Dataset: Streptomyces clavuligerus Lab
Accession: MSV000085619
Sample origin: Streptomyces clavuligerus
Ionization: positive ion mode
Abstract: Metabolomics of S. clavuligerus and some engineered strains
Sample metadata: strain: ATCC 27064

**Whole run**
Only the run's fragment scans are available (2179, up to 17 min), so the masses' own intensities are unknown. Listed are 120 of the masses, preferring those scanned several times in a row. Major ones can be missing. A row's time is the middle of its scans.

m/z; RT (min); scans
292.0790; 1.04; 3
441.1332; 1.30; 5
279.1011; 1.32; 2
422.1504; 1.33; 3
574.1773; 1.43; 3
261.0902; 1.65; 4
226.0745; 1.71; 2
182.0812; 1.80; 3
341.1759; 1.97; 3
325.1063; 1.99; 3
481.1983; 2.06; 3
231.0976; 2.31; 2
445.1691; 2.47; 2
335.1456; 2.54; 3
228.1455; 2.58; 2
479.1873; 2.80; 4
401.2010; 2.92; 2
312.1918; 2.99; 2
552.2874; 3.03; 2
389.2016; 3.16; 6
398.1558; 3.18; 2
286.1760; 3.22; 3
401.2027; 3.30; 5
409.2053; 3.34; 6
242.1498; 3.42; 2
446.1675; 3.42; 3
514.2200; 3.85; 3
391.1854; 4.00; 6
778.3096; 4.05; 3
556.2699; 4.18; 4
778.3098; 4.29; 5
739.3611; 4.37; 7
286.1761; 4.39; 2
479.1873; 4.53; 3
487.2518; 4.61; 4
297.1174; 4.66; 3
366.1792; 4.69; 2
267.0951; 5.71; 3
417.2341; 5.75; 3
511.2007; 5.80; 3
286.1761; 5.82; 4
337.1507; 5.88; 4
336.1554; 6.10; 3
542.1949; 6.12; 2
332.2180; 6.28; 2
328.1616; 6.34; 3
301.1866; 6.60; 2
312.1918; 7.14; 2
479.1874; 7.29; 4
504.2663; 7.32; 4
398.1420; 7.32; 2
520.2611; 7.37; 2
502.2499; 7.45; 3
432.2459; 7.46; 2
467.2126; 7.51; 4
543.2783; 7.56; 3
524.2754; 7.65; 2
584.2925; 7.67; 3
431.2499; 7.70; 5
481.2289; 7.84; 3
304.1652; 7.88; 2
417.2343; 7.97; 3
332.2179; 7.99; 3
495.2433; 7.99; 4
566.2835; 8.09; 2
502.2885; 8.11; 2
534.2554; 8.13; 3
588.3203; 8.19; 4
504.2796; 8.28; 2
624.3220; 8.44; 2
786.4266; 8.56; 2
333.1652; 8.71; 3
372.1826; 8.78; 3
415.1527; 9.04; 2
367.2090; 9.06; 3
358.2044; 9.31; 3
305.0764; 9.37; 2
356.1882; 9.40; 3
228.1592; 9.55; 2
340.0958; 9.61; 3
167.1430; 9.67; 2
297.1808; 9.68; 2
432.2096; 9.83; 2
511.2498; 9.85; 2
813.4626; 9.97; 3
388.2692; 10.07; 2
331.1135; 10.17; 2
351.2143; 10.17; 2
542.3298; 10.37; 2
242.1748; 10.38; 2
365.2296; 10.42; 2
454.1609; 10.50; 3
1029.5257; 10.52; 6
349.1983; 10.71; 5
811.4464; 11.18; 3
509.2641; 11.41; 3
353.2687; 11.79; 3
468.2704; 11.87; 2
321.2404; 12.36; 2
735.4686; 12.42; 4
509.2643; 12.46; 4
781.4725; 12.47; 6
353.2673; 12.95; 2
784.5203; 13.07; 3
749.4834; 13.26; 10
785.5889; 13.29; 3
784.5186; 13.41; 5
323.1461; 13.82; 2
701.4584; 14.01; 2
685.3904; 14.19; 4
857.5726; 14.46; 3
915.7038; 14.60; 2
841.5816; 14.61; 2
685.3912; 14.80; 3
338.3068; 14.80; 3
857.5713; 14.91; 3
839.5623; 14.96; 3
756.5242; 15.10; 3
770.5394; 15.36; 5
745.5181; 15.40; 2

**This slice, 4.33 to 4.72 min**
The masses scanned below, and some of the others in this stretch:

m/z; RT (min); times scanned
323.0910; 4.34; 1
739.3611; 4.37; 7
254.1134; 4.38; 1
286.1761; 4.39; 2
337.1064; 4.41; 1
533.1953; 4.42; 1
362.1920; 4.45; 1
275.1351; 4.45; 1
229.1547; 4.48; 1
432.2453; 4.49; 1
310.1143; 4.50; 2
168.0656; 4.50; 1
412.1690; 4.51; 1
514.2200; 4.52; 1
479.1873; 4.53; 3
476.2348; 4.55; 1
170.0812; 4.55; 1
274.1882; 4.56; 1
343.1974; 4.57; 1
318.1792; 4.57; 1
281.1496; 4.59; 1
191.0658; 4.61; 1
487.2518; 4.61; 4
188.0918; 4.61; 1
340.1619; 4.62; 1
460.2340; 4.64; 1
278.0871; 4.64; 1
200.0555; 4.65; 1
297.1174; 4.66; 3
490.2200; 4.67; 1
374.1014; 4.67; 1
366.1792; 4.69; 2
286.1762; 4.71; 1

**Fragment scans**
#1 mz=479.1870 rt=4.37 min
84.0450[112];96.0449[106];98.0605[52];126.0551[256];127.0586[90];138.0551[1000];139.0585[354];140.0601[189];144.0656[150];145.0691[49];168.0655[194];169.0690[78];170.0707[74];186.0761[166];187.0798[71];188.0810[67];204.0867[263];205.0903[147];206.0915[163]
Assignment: Likely (NAG)(NAM)-None, CC(=O)NC1C(OC2C(CO)OC(O)C(NC(C)=O)C2OC(C)C(=O)O)OC(CO)C(O)C1O or a close isomer (C19H32N2O13, [M+H-H2O]+). Likely class: Organooxygen compounds.
Ranked candidates:
(NAG)(NAM)-None, CC(=O)NC1C(OC2C(CO)OC(O)C(NC(C)=O)C2OC(C)C(=O)O)OC(CO)C(O)C1O as [M+H-H2O]+, p=14%
(NAG)(anNAM)-None, CC(=O)NC1C(OC2C3COC(O3)C(NC(C)=O)C2OC(C)C(=O)O)OC(CO)C(O)C1O as [M+H]+, p=4%
not listed, p=82%
Peak formulas, by exact mass:
204.0867: C8H14NO5+
186.0761: C8H12NO4+
168.0655: C8H10NO3+
144.0656: C6H10NO3+
138.0551: C7H8NO2+
126.0551: C6H8NO2+
98.0605: C5H8NO+
96.0449: C5H6NO+
84.0450: C4H6NO+

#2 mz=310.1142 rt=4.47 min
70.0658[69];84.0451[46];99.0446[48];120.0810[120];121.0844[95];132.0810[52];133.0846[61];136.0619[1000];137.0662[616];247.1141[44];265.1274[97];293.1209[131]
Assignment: Best ion formula, uncertain: C12H16N5O5+.
Ranked candidates for C12H15N5O5 [M+H]+:
CC(=O)OCC1OC(n2cnc3c(N)ncnc32)C(O)C1O, p=16%
CC(=O)Nc1ncnc2c1ncn2C1OC(CO)C(O)C1O, p=4%
not listed, p=80%
Peak formulas, by exact mass:
136.0619: C5H6N5+
132.0810: C9H10N+
120.0810: C8H10N+
99.0446: C5H7O2+
84.0451: C4H6NO+
70.0658: C4H8N+

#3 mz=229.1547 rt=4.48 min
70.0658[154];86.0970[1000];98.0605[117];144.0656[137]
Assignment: Ion formula C11H21N2O3+; adduct and structure open. Likely class: Carboxylic acids and derivatives. Possibly formed in the source.
Peak formulas, by exact mass:
144.0656: C6H10NO3+ (loss of C5H11N)
98.0605: C5H8NO+
86.0970: C5H12N+
70.0658: C4H8N+

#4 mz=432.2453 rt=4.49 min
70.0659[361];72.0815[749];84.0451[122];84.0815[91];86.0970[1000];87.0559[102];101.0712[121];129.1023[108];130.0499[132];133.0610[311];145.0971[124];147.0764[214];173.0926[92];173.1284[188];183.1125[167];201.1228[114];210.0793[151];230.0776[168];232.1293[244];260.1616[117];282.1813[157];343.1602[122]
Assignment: C18H34N5O7+; most likely C18H33N5O7 as [M+H]+. No structure assigned.
Peak formulas, by exact mass:
282.1813: C14H24N3O3+
260.1616: C11H22N3O4+
232.1293: C9H18N3O4+
230.0776: C8H12N3O5+
210.0793: C13H10N2O+•
183.1125: C9H15N2O2+
173.1284: C8H17N2O2+
173.0926: C7H13N2O3+
147.0764: C5H11N2O3+
145.0971: C6H13N2O2+
133.0610: C4H9N2O3+
130.0499: C5H8NO3+
129.1023: C6H13N2O+
101.0712: C4H9N2O+
87.0559: C3H7N2O+
86.0970: C5H12N+
84.0815: C5H10N+
84.0451: C4H6NO+
72.0815: C4H10N+
70.0659: C4H8N+

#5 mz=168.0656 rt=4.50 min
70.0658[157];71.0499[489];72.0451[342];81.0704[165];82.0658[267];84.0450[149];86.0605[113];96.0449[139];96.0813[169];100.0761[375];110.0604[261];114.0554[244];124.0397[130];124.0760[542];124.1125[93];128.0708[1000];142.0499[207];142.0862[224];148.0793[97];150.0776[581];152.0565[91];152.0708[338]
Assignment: Ion formula C8H10NO3+; adduct and structure open.
Peak formulas, by exact mass:
142.0499: C6H8NO3+ (loss of C2H2)
124.0760: C7H10NO+ (loss of CO2)
124.0397: C6H6NO2+ (loss of C2H4O)
114.0554: C5H8NO2+ (loss of C3H2O)
110.0604: C6H8NO+ (loss of C2H2O2)
96.0813: C6H10N+ (loss of C2O3)
96.0449: C5H6NO+ (loss of C3H4O2)
86.0605: C4H8NO+ (loss of C4H2O2)
84.0450: C4H6NO+ (loss of C4H4O2)
82.0658: C5H8N+ (loss of C3H2O3)
81.0704: C6H9+ (loss of C2HNO3)
72.0451: C3H6NO+ (loss of C5H4O2)
71.0499: C4H7O+ (loss of C4H3NO2)
70.0658: C4H8N+ (loss of C4H2O3)

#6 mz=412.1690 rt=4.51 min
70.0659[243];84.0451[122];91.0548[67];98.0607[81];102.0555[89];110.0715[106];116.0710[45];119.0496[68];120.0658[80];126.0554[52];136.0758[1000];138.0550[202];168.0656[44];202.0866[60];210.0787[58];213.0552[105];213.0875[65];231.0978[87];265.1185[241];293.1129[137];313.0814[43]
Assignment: Small ions: 138.0550 C7H8NO2+, 136.0758 C8H10NO+, 126.0554 C6H8NO2+, 120.0658 C4H10NO3+, 110.0715 C5H8N3+, 102.0555 C4H8NO2+, 98.0607 C5H8NO+, 91.0548 C7H7+, 84.0451 C4H6NO+. Commonly read as 136.0758 (tyrosine immonium), though other structures fit. Formula: undetermined. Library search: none.

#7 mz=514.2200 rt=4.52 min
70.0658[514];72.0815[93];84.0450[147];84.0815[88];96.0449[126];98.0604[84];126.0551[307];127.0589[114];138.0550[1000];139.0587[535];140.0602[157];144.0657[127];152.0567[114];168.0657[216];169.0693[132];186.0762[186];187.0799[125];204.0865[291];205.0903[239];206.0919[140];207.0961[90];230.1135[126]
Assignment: Small ions: 168.0657 C8H10NO3+, 144.0657 C6H10NO3+, 138.0550 C7H8NO2+, 126.0551 C6H8NO2+, 98.0604 C5H8NO+, 96.0449 C5H6NO+, 84.0450 C4H6NO+. Formula: undetermined. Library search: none.

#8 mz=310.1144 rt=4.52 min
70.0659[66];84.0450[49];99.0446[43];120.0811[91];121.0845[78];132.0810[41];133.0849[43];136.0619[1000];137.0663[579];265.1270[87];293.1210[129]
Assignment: Best ion formula, uncertain: C12H16N5O5+.
Ranked candidates for C12H15N5O5 [M+H]+:
CC(=O)OCC1OC(n2cnc3c(N)ncnc32)C(O)C1O, p=16%
CC(=O)Nc1ncnc2c1ncn2C1OC(CO)C(O)C1O, p=4%
not listed, p=80%
Peak formulas, by exact mass:
136.0619: C5H6N5+
132.0810: C9H10N+
120.0811: C8H10N+
99.0446: C5H7O2+
84.0450: C4H6NO+
70.0659: C4H8N+

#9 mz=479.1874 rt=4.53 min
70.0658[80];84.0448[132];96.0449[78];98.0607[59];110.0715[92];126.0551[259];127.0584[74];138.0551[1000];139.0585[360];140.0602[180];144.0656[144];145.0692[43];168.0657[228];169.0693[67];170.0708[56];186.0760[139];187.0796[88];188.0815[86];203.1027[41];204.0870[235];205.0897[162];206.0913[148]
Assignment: Likely (NAG)(NAM)-None, CC(=O)NC1C(OC2C(CO)OC(O)C(NC(C)=O)C2OC(C)C(=O)O)OC(CO)C(O)C1O or a close isomer (C19H32N2O13, [M+H-H2O]+).
Ranked candidates:
(NAG)(NAM)-None, CC(=O)NC1C(OC2C(CO)OC(O)C(NC(C)=O)C2OC(C)C(=O)O)OC(CO)C(O)C1O as [M+H-H2O]+, p=14%
(NAG)(anNAM)-None, CC(=O)NC1C(OC2C3COC(O3)C(NC(C)=O)C2OC(C)C(=O)O)OC(CO)C(O)C1O as [M+H]+, p=4%
not listed, p=82%
Peak formulas, by exact mass:
205.0897: C15H11N+•
204.0870: C8H14NO5+
203.1027: C8H15N2O4+
186.0760: C8H12NO4+
168.0657: C8H10NO3+
144.0656: C6H10NO3+
138.0551: C7H8NO2+
126.0551: C6H8NO2+
98.0607: C5H8NO+
96.0449: C5H6NO+
84.0448: C4H6NO+
70.0658: C4H8N+

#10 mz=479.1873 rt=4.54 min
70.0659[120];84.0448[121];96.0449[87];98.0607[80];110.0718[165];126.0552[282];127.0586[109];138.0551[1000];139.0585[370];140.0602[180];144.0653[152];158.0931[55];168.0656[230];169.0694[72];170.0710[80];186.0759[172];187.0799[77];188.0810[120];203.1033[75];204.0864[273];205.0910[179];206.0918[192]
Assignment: Likely (NAG)(NAM)-None, CC(=O)NC1C(OC2C(CO)OC(O)C(NC(C)=O)C2OC(C)C(=O)O)OC(CO)C(O)C1O or a close isomer (C19H32N2O13, [M+H-H2O]+). Likely class: Organooxygen compounds.
Ranked candidates:
(NAG)(NAM)-None, CC(=O)NC1C(OC2C(CO)OC(O)C(NC(C)=O)C2OC(C)C(=O)O)OC(CO)C(O)C1O as [M+H-H2O]+, p=14%
(NAG)(anNAM)-None, CC(=O)NC1C(OC2C3COC(O3)C(NC(C)=O)C2OC(C)C(=O)O)OC(CO)C(O)C1O as [M+H]+, p=4%
not listed, p=82%
Peak formulas, by exact mass:
204.0864: C8H14NO5+
203.1033: C8H15N2O4+
186.0759: C8H12NO4+
168.0656: C8H10NO3+
144.0653: C6H10NO3+
138.0551: C7H8NO2+
126.0552: C6H8NO2+
98.0607: C5H8NO+
96.0449: C5H6NO+
84.0448: C4H6NO+
70.0659: C4H8N+

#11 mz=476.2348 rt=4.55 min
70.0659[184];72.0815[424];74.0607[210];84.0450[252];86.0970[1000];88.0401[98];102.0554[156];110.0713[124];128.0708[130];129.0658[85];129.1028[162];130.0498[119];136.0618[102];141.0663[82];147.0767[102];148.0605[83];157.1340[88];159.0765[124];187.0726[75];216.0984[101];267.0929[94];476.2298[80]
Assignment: Best ion formula, uncertain: C19H34N5O9+.
Peak formulas, by exact mass:
216.0984: C8H14N3O4+
187.0726: C7H11N2O4+
159.0765: C6H11N2O3+
157.1340: C8H17N2O+
148.0605: C5H10NO4+
147.0767: C5H11N2O3+
141.0663: C6H9N2O2+
136.0618: C5H6N5+
130.0498: C5H8NO3+
129.1028: C6H13N2O+
129.0658: C5H9N2O2+
128.0708: C6H10NO2+
110.0713: C5H8N3+
102.0554: C4H8NO2+
88.0401: C3H6NO2+
86.0970: C5H12N+
84.0450: C4H6NO+
74.0607: C3H8NO+
72.0815: C4H10N+
70.0659: C4H8N+

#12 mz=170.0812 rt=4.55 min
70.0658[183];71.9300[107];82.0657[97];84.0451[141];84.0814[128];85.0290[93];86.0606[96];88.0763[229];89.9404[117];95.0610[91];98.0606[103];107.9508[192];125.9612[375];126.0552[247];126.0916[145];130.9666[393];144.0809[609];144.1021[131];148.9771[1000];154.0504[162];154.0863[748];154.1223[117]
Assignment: Best ion formula, uncertain: C8H12NO3+. Much of the strong signal is not assigned to this ion.

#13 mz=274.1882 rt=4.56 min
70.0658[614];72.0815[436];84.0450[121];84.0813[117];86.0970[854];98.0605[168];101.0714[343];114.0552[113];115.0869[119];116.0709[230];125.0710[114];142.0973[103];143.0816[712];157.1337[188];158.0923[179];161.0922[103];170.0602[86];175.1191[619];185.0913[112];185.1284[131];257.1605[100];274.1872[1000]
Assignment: Formula C11H23N5O3 ([M+H]+), rings plus double bonds: 3. No structure assigned.
Peak formulas, by exact mass:
274.1872: C11H24N5O3+ (precursor)
257.1605: C11H21N4O3+ (loss of NH3)
185.1284: C9H17N2O2+ (loss of C2H7N3O)
185.0913: C6H11N5O2+•
175.1191: C6H15N4O2+ (loss of C5H9NO)
161.0922: C6H13N2O3+
158.0923: C6H12N3O2+
157.1337: C8H17N2O+
143.0816: C6H11N2O2+
142.0973: C6H12N3O+
125.0710: C6H9N2O+
116.0709: C5H10NO2+
115.0869: C5H11N2O+
114.0552: C5H8NO2+
101.0714: C4H9N2O+
98.0605: C5H8NO+
86.0970: C5H12N+
84.0813: C5H10N+
84.0450: C4H6NO+
72.0815: C4H10N+
70.0658: C4H8N+

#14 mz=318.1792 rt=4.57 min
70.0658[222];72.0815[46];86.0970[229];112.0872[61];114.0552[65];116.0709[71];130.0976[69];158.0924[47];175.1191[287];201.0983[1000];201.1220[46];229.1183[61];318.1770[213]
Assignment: Small ions: 130.0976 C5H12N3O+, 116.0709 C5H10NO2+, 114.0552 C5H8NO2+, 112.0872 C5H10N3+, 86.0970 C5H12N+. Commonly read as 86.0970 (leucine or isoleucine immonium), though other structures fit. Formula: undetermined. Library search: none.

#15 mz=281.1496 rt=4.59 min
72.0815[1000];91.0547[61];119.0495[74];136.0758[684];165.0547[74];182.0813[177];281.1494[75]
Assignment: C14H20N2O4, seen as [M+H]+. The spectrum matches Val-Tyr, CC(C)C(N)C(=O)NC(Cc1ccc(O)cc1)C(=O)O (MSI level 2).
Peak formulas, by exact mass:
281.1494: C14H21N2O4+ (precursor)
182.0813: C9H12NO3+ (piece *NC(Cc1ccc(O)cc1)C(=O)O)
165.0547: C9H9O3+ (piece *C(Cc1ccc(O)cc1)C(=O)O)
136.0758: C8H10NO+ tyrosine immonium
119.0495: C8H7O+
91.0547: C7H7+ benzyl/tropylium
72.0815: C4H10N+ valine immonium

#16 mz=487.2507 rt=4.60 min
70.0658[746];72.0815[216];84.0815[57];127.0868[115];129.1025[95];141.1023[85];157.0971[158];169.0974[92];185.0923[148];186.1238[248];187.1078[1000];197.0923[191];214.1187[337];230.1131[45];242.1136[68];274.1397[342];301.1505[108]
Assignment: C20H35N6O8+; most likely C20H34N6O8 as [M+H]+. No structure assigned.
Peak formulas, by exact mass:
301.1505: C12H21N4O5+
274.1397: C11H20N3O5+
242.1136: C10H16N3O4+
230.1131: C9H16N3O4+
214.1187: C9H16N3O3+
197.0923: C9H13N2O3+
187.1078: C8H15N2O3+
186.1238: C8H16N3O2+
185.0923: C8H13N2O3+
169.0974: C8H13N2O2+
157.0971: C7H13N2O2+
141.1023: C7H13N2O+
129.1025: C6H13N2O+
127.0868: C6H11N2O+
84.0815: C5H10N+
72.0815: C4H10N+
70.0658: C4H8N+

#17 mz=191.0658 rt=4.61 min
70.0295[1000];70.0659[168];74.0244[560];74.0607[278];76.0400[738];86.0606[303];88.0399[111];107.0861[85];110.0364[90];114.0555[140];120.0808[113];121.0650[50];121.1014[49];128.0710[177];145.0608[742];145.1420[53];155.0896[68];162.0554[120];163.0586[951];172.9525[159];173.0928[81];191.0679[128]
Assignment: C6H11N2O5+; most likely C6H10N2O5 as [M+H]+. No structure assigned.
Ranked candidates for C6H10N2O5 [M+H]+:
H-ASP(GLY-OH)-OH, NC(CC(=O)NCC(=O)O)C(=O)O, p=13%
not listed, p=87%
Peak formulas, by exact mass:
191.0679: C6H11N2O5+ (precursor)
145.0608: C5H9N2O3+ (loss of CH2O2)
114.0555: C5H8NO2+ (loss of CH3NO3)
88.0399: C3H6NO2+
86.0606: C4H8NO+
76.0400: C2H6NO2+
74.0607: C3H8NO+
74.0244: C2H4NO2+
70.0659: C4H8N+
70.0295: C3H4NO+

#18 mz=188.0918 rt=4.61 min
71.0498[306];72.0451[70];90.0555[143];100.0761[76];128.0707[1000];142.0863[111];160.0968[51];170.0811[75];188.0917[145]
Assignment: C8H14NO4+; most likely C8H13NO4 as [M+H]+. No structure assigned.
Peak formulas, by exact mass:
188.0917: C8H14NO4+ (precursor)
170.0811: C8H12NO3+ (loss of H2O)
160.0968: C7H14NO3+ (loss of CO)
142.0863: C7H12NO2+ (loss of CH2O2)
128.0707: C6H10NO2+ (loss of C2H4O2)
100.0761: C5H10NO+ (loss of C3H4O3)
90.0555: C3H8NO2+ (loss of C5H6O2)
72.0451: C3H6NO+
71.0498: C4H7O+

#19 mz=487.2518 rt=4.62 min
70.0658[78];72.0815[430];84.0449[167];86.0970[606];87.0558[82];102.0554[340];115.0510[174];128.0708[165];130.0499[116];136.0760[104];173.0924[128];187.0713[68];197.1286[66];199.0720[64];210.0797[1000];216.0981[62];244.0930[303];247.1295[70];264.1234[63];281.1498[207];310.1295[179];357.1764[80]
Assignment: C20H35N6O8+; most likely C20H34N6O8 as [M+H]+. No structure assigned. A better scan would help confirm this.
Peak formulas, by exact mass:
357.1764: C15H25N4O6+
310.1295: C15H20NO6+
281.1498: C14H21N2O4+
264.1234: C14H18NO4+
247.1295: C10H19N2O5+
244.0930: C9H14N3O5+
216.0981: C8H14N3O4+
210.0797: C13H10N2O+•
199.0720: C8H11N2O4+
197.1286: C10H17N2O2+
187.0713: C7H11N2O4+
173.0924: C7H13N2O3+
136.0760: C8H10NO+
130.0499: C5H8NO3+
128.0708: C6H10NO2+
115.0510: C4H7N2O2+
102.0554: C4H8NO2+
87.0558: C3H7N2O+
86.0970: C5H12N+
84.0449: C4H6NO+
72.0815: C4H10N+
70.0658: C4H8N+

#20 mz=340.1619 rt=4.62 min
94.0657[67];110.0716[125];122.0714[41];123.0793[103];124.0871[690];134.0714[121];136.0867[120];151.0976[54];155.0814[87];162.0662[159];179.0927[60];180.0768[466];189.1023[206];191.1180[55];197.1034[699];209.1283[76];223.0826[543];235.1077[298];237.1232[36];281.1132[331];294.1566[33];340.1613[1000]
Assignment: Ranked ion formulas (unconfirmed): C14H22N5O5+, score 0.82. If right, neutral C14H21N5O5, [M+H]+. Under C14H22N5O5+: assigned product ions: 294.1566 C13H20N5O3+, 281.1132 C13H17N2O5+, 237.1232 C12H17N2O3+, 235.1077 C12H15N2O3+, 223.0826 C9H11N4O3+, 209.1283 C11H17N2O2+, 197.1034 C8H13N4O2+, 191.1180 C11H15N2O+, 189.1023 C11H13N2O+, 180.0768 C8H10N3O2+, 162.0662 C8H8N3O+, 155.0814 C7H11N2O2+, 136.0867 C7H10N3+, 134.0714 C7H8N3+, 124.0871 C6H10N3+, 122.0714 C6H8N3+, 110.0716 C5H8N3+, 94.0657 C6H8N+. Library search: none.

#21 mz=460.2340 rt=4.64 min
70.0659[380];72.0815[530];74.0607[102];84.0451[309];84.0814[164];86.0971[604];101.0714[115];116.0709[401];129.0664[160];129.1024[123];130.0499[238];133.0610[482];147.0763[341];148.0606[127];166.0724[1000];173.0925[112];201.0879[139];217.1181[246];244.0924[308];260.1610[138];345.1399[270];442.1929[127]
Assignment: Small ions: 173.0925 C7H13N2O3+, 166.0724 C6H8N5O+, 148.0606 C5H10NO4+, 147.0763 C5H11N2O3+, 130.0499 C5H8NO3+, 129.1024 C6H13N2O+, 129.0664 C5H9N2O2+, 116.0709 C5H10NO2+, 101.0714 C4H9N2O+, 86.0971 C5H12N+, 84.0814 C5H10N+, 74.0607 C3H8NO+. Commonly read as 86.0971 (leucine or isoleucine immonium), 84.0814 (lysine or pipecolate immonium), though other structures fit. Formula: undetermined. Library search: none.

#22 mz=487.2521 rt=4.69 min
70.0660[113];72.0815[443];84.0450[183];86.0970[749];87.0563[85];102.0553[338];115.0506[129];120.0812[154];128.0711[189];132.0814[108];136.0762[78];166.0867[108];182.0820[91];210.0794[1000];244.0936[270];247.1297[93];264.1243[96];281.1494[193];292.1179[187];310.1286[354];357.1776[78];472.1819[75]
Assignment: C20H35N6O8+; most likely C20H34N6O8 as [M+H]+. No structure assigned. A better scan would help confirm this.
Peak formulas, by exact mass:
357.1776: C15H25N4O6+
310.1286: C15H20NO6+
292.1179: C15H18NO5+
281.1494: C14H21N2O4+
244.0936: C9H14N3O5+
210.0794: C13H10N2O+•
182.0820: C9H12NO3+
166.0867: C9H12NO2+
136.0762: C8H10NO+
132.0814: C9H10N+
128.0711: C6H10NO2+
120.0812: C8H10N+
115.0506: C4H7N2O2+
102.0553: C4H8NO2+
87.0563: C3H7N2O+
86.0970: C5H12N+
84.0450: C4H6NO+
72.0815: C4H10N+
70.0660: C4H8N+

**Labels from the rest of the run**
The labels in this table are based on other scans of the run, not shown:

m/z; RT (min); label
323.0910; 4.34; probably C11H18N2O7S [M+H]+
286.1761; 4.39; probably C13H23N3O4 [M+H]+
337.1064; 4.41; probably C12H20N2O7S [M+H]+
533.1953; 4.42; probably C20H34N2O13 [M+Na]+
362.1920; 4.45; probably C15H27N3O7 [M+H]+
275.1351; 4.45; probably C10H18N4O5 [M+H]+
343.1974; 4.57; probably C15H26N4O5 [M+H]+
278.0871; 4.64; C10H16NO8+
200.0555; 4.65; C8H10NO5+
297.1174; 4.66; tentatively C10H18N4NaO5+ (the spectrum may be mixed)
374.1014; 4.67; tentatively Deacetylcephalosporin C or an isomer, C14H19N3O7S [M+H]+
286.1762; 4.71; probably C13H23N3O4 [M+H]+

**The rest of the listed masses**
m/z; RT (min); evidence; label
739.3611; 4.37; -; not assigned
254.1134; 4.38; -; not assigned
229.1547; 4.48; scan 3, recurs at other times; C11H21N2O3+ (perhaps background, or a peak's tail)
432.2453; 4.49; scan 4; probably C18H33N5O7 [M+H]+
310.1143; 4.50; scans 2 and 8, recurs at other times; tentatively C12H16N5O5+ (perhaps background, or a peak's tail)
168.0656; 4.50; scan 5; C8H10NO3+
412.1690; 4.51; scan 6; not assigned
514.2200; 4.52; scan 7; not assigned
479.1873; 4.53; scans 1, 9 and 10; likely (NAG)(NAM)-None or an isomer, C19H32N2O13 [M+H-H2O]+
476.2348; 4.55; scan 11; tentatively C19H34N5O9+
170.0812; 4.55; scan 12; tentatively C8H12NO3+ (the spectrum may be mixed)
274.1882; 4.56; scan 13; probably C11H23N5O3 [M+H]+
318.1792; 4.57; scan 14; not assigned
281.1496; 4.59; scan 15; putatively Val-Tyr, C14H20N2O4 [M+H]+
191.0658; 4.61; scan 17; probably C6H10N2O5 [M+H]+
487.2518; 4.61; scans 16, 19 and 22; probably C20H34N6O8 [M+H]+
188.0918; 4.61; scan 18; probably C8H13NO4 [M+H]+
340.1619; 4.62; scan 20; not assigned
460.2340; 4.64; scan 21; not assigned
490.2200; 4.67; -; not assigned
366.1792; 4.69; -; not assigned